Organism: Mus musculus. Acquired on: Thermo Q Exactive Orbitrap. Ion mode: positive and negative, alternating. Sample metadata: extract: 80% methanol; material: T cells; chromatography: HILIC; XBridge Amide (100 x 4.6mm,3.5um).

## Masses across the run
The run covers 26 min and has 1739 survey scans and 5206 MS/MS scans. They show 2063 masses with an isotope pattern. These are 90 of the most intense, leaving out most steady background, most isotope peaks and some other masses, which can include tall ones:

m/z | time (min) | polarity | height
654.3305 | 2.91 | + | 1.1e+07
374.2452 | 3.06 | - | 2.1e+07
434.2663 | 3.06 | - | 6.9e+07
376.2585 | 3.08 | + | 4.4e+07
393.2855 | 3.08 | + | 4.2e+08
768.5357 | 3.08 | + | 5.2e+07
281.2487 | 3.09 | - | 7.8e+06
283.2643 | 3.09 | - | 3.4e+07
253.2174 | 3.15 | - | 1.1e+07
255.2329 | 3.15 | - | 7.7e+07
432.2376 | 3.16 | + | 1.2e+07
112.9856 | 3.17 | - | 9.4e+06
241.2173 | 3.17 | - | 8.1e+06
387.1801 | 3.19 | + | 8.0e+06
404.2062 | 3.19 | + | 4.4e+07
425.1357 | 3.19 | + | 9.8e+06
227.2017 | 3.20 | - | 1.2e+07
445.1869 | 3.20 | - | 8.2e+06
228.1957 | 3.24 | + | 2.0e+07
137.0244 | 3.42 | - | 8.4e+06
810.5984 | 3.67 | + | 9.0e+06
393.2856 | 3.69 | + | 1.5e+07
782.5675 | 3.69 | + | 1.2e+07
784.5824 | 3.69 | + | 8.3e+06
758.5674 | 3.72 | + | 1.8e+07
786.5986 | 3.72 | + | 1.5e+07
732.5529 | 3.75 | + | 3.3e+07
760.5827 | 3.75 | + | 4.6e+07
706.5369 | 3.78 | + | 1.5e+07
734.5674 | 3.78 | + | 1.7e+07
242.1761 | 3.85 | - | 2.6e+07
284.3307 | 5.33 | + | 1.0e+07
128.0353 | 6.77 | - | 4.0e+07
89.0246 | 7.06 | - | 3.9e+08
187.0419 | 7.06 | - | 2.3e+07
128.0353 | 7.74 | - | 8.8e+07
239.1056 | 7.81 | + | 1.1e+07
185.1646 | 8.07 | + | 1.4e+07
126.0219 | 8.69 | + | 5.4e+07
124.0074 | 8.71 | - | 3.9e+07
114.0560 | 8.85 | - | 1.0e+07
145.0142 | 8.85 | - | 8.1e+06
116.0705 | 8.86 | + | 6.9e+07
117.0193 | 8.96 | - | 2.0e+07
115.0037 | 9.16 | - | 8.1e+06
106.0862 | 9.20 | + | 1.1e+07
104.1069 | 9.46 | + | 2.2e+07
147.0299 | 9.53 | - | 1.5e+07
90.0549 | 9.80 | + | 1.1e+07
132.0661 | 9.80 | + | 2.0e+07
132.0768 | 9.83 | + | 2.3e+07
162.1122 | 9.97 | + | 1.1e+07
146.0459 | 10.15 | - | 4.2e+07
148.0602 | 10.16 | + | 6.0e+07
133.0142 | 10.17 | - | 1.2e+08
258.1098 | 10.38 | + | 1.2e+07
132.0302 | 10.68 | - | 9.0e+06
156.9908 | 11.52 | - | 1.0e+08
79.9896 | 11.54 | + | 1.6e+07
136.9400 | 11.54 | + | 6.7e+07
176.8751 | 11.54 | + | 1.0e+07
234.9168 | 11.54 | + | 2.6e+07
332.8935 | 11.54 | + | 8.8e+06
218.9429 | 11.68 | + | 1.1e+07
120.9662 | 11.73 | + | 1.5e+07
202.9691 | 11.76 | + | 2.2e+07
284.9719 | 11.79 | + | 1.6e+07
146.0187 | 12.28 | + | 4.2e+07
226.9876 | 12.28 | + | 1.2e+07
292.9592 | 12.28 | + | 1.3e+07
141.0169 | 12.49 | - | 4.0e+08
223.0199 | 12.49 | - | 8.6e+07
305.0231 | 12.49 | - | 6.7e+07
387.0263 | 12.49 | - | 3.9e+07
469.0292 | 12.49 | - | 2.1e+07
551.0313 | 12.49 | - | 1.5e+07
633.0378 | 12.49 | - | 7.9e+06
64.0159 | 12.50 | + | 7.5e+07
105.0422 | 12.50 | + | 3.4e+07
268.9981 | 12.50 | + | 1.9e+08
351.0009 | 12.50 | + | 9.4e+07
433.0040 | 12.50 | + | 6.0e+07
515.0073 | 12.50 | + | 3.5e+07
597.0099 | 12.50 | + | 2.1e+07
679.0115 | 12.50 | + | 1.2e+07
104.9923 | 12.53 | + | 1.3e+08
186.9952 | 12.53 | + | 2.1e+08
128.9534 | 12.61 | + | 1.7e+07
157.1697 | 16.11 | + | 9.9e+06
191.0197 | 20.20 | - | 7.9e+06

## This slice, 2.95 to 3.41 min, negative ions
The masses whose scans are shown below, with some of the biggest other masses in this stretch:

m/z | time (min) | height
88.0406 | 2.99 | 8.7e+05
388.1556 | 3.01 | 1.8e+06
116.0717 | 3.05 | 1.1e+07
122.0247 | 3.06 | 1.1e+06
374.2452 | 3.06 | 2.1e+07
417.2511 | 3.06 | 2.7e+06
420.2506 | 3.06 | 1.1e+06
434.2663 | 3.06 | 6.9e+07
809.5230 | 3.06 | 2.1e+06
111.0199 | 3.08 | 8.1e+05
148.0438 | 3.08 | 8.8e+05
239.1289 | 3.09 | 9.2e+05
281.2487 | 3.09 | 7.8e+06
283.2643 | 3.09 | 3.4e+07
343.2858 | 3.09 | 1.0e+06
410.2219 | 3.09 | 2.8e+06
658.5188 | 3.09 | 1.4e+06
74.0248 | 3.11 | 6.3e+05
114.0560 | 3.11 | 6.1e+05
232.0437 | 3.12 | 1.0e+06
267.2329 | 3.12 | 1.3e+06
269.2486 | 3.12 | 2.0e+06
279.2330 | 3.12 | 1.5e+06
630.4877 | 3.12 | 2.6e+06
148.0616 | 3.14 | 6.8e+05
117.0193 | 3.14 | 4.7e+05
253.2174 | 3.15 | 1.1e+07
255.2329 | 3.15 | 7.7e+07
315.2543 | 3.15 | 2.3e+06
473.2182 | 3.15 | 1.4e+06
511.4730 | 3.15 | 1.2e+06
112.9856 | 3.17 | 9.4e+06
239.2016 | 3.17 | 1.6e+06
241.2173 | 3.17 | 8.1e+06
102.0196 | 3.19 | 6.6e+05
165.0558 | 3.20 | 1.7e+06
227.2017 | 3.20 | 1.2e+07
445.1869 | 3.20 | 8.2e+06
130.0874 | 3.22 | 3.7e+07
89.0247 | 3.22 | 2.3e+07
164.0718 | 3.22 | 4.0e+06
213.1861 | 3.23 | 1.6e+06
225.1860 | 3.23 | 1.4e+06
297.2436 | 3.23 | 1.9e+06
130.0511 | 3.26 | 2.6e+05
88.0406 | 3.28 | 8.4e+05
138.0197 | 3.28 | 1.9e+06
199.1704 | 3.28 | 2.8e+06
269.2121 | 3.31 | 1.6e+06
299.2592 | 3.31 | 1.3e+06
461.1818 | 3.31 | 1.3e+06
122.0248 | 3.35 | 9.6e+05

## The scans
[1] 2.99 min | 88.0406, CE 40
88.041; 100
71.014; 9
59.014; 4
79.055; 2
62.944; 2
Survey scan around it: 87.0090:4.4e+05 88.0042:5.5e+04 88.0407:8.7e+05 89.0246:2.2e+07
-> Likely formula C3H7NO2 ([M-H]-, ion C3H6NO2-). Class: Carboxylic acids and derivatives.
Peaks:
- m/z 59.014 C2H3O2- loss of CH3N
- m/z 71.014 C3H3O2- loss of NH3
- m/z 88.041 precursor
Chance of each structure for C3H7NO2 [M-H]-:
- Alanine, CC(N)C(=O)O: 0.26
- beta-Alanine, NCCC(=O)O: 0.22
- 1-aminoprop-2-ene-1,2-diol, C=C(O)C(N)O: 0.04
- none of these: 0.48

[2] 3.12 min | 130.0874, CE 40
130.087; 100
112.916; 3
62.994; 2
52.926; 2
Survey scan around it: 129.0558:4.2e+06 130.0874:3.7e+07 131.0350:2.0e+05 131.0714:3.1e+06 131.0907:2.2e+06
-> Tentative composition C6H12NO2-.

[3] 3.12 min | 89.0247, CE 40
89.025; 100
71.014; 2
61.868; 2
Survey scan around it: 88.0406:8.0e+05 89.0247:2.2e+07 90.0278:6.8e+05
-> Ion formula C3H5O3-; adduct and structure open. Possibly formed in the source.
Peaks:
- m/z 71.014 C3H3O2- loss of H2O
- m/z 89.025 precursor

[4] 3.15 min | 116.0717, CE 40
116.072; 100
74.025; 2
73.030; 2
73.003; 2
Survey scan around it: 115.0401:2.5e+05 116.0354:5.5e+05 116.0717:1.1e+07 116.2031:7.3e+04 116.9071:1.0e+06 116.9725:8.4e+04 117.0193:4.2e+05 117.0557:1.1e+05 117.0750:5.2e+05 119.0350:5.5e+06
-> Ion formula C5H10NO2-; adduct and structure open.
Peaks:
- m/z 73.030 C3H5O2- loss of C2H5N
- m/z 74.025 C2H4NO2- loss of C3H6
- m/z 116.072 precursor

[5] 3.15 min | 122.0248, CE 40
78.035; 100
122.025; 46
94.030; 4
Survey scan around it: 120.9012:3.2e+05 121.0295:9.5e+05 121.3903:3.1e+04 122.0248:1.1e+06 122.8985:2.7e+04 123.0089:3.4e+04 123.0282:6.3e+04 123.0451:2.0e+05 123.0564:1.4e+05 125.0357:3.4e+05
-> Likely formula C6H5NO2 ([M-H]-, ion C6H4NO2-). Class: Pyridines and derivatives.
Peaks:
- m/z 78.035 C5H4N- loss of CO2
- m/z 94.030 C5H4NO- loss of CO
- m/z 122.025 precursor
Chance of each structure for C6H5NO2 [M-H]-:
- nicotinic acid, O=C(O)c1cccnc1: 0.18
- Isonicotinic acid, O=C(O)c1ccncc1: 0.06
- 3,4-didehydro-1,2-dihydropyridine-6-carboxylic acid, O=C(O)C1=CC#CCN1: 0.04
- none of these: 0.72

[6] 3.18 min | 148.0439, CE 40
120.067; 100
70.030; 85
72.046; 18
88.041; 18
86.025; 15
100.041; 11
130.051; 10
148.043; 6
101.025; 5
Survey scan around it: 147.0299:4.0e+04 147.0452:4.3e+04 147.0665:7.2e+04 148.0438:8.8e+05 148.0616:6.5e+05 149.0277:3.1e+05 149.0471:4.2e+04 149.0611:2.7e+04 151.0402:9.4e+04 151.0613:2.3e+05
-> Ion formula C5H10NO2S-; adduct and structure open. Class: Carboxylic acids and derivatives.
Peaks:
- m/z 70.030 C3H4NO- loss of C2H6OS
- m/z 72.046 C3H6NO- loss of C2H4OS
- m/z 86.025 C3H4NO2- loss of C2H6S
- m/z 88.041 C3H6NO2- loss of C2H4S
- m/z 100.041 C4H6NO2- loss of CH4S
- m/z 148.043 precursor

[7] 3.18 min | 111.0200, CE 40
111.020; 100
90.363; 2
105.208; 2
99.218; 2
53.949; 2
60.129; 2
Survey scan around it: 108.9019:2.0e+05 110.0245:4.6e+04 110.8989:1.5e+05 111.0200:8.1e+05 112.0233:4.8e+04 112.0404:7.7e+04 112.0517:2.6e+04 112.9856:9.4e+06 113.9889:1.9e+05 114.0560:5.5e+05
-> Ion formula C4H3N2O2-; adduct and structure open. A better scan would help confirm this.

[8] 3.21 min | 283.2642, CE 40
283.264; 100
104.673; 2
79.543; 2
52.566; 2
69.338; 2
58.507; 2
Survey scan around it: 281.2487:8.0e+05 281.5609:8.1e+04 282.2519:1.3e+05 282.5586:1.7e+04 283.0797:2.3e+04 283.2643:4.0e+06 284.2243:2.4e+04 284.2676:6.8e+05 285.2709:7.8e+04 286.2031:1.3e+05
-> Tentative composition C18H35O2-. A better scan would help confirm this.

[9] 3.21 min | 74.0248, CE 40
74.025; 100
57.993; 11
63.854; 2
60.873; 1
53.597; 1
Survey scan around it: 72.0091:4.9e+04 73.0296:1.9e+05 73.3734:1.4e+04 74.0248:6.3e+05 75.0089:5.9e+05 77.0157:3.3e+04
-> Tentatively Acetohydroxamic acid, CC(=O)NO (C2H5NO2, [M-H]-). A better scan would help confirm this.
Peaks:
- m/z 57.993 CNO2- loss of CH4
- m/z 74.025 precursor
Chance of each structure for C2H5NO2 [M-H]-:
- Acetohydroxamic acid, CC(=O)NO: 0.69
- none of these: 0.31

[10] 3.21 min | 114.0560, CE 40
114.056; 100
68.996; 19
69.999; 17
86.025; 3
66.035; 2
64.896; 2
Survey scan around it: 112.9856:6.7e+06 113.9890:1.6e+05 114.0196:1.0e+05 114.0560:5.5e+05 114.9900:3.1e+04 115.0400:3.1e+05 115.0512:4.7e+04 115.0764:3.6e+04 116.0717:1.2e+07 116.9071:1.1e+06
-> Ion formula C5H8NO2-; adduct and structure open.

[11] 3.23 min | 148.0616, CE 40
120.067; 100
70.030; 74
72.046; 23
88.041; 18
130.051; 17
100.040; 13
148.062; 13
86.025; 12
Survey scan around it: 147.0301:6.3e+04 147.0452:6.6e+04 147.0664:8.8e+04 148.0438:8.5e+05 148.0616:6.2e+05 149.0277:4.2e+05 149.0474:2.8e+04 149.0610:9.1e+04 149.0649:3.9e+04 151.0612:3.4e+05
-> Ion formula C5H10NO4-; adduct and structure open.
Peaks:
- m/z 70.030 C3H4NO- loss of C2H6O3
- m/z 72.046 C3H6NO- loss of C2H4O3
- m/z 86.025 C3H4NO2- loss of C2H6O2
- m/z 88.041 C3H6NO2- loss of C2H4O2
- m/z 100.040 C4H6NO2- loss of CH4O2
- m/z 120.067 C4H10NO3- loss of CO
- m/z 130.051 C5H8NO3- loss of H2O
- m/z 148.062 precursor

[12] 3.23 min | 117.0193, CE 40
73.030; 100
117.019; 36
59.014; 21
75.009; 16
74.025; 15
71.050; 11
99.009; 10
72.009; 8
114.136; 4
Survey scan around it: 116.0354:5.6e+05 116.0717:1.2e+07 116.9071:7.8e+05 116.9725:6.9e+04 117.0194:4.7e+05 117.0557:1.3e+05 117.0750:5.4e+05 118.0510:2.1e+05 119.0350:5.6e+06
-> Ion formula C4H5O4-; adduct and structure open.
Peaks:
- m/z 59.014 C2H3O2- loss of C2H2O2
- m/z 73.030 C3H5O2- loss of CO2
- m/z 75.009 C2H3O3- loss of C2H2O
- m/z 99.009 C4H3O3- loss of H2O
- m/z 117.019 precursor

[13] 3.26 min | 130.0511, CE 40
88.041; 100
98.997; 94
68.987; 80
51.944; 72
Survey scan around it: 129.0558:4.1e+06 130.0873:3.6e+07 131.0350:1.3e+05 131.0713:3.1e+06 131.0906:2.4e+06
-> Tentative composition C5H8NO3-. The spectrum may be mixed.

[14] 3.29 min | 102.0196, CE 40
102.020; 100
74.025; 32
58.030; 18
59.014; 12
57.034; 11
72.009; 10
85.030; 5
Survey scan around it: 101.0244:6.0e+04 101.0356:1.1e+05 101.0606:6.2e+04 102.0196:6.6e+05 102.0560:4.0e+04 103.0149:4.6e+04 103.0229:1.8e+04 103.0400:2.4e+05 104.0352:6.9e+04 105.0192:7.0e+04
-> Tentatively N-formylglycine, O=CNCC(=O)O (C3H5NO3, [M-H]-). Class: Carboxylic acids and derivatives.
Peaks:
- m/z 58.030 C2H4NO- loss of CO2
- m/z 59.014 C2H3O2- loss of HNCO
- m/z 72.009 C2H2NO2- loss of CH2O
- m/z 74.025 C2H4NO2- loss of CO
- m/z 102.020 precursor
Chance of each structure for C3H5NO3 [M-H]-:
- N-formylglycine, O=CNCC(=O)O: 0.69
- none of these: 0.31

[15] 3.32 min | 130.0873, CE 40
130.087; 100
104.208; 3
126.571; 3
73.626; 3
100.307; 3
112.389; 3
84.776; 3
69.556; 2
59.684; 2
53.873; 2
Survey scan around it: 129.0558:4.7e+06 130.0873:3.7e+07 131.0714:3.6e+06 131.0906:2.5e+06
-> Ion formula C6H12NO2-; adduct and structure open. A better scan would help confirm this.

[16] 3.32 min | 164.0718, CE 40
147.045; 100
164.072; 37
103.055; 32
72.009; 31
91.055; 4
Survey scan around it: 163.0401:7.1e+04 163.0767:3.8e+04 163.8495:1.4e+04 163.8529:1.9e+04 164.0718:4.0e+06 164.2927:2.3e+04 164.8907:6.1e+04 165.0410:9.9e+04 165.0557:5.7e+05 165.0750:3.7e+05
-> [M-H]- of C9H11NO2: Phenylalanine, NC(Cc1ccccc1)C(=O)O, or an isomer much like it. Class: Carboxylic acids and derivatives.
Peaks:
- m/z 72.009 C2H2NO2- loss of C7H8
- m/z 91.055 C7H7- loss of C2H3NO2
- m/z 103.055 C8H7- loss of CH3NO2
- m/z 147.045 C9H7O2- loss of NH3
- m/z 164.072 precursor
Chance of each structure for C9H11NO2 [M-H]-:
- Phenylalanine, NC(Cc1ccccc1)C(=O)O: 0.48
- none of these: 0.52

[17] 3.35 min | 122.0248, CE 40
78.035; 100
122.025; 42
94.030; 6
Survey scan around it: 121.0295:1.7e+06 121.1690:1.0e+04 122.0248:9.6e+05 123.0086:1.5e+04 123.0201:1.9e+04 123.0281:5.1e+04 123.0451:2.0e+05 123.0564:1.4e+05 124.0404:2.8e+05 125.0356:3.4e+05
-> Likely formula C6H5NO2 ([M-H]-, ion C6H4NO2-).
Peaks:
- m/z 78.035 C5H4N- loss of CO2
- m/z 94.030 C5H4NO- loss of CO
- m/z 122.025 precursor

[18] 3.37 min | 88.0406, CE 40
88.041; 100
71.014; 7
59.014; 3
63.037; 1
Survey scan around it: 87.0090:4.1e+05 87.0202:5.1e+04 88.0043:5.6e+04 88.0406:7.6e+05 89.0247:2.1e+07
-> Likely formula C3H7NO2 ([M-H]-, ion C3H6NO2-).
Peaks:
- m/z 59.014 C2H3O2- loss of CH3N
- m/z 71.014 C3H3O2- loss of NH3
- m/z 88.041 precursor
Chance of each structure for C3H7NO2 [M-H]-:
- Alanine, CC(N)C(=O)O: 0.30
- Ethyl carbamate, CCOC(N)=O: 0.03
- none of these: 0.67

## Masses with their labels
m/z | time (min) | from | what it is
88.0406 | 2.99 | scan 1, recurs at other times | probably C3H7NO2 [M-H]- (perhaps background, or a peak's tail)
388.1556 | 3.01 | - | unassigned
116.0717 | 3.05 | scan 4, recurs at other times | C5H10NO2- (perhaps background, or a peak's tail)
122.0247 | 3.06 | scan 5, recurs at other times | probably C6H5NO2 [M-H]- (perhaps background, or a peak's tail)
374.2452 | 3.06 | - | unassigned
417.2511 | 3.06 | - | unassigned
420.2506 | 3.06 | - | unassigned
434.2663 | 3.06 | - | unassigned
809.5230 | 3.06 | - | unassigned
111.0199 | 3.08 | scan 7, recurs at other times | probably C4H3N2O2- (perhaps background, or a peak's tail)
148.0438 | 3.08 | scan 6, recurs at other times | C5H10NO2S- (perhaps background, or a peak's tail)
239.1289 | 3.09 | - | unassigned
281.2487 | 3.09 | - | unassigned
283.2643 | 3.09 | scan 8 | tentatively C18H35O2-
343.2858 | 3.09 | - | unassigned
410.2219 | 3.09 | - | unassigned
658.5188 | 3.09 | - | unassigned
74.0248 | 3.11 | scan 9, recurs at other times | tentatively Acetohydroxamic acid, C2H5NO2 [M-H]- (perhaps background, or a peak's tail)
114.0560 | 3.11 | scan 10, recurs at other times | probably C5H8NO2- (perhaps background, or a peak's tail)
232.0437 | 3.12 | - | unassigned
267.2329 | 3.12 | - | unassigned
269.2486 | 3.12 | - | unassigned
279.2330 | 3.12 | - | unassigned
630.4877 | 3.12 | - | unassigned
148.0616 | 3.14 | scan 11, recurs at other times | C5H10NO4- (perhaps background, or a peak's tail)
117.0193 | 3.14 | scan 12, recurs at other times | C4H5O4- (perhaps background, or a peak's tail)
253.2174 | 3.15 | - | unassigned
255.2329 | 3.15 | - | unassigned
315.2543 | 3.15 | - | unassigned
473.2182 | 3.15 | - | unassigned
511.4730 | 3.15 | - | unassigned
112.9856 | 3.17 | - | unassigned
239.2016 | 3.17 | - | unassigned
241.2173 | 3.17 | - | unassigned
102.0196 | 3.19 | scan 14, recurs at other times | tentatively N-formylglycine, C3H5NO3 [M-H]- (perhaps background, or a peak's tail)
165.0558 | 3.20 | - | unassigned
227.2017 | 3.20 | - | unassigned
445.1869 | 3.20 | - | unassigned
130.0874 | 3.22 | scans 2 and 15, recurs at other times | tentatively C6H12NO2- (perhaps background, or a peak's tail)
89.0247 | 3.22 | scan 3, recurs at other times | probably C3H5O3- (perhaps background, or a peak's tail)
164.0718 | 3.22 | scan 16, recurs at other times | Phenylalanine or an isomer, C9H11NO2 [M-H]- (perhaps background, or a peak's tail)
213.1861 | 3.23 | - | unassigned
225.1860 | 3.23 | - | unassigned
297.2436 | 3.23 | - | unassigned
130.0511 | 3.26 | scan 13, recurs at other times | tentatively C5H8NO3- (the spectrum may be mixed) (perhaps background, or a peak's tail)
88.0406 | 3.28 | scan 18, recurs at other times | probably C3H7NO2 [M-H]- (perhaps background, or a peak's tail)
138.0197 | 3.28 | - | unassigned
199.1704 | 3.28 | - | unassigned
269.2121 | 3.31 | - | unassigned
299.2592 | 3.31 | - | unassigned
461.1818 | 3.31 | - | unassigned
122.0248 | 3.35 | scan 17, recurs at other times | probably C6H5NO2 [M-H]- (perhaps background, or a peak's tail)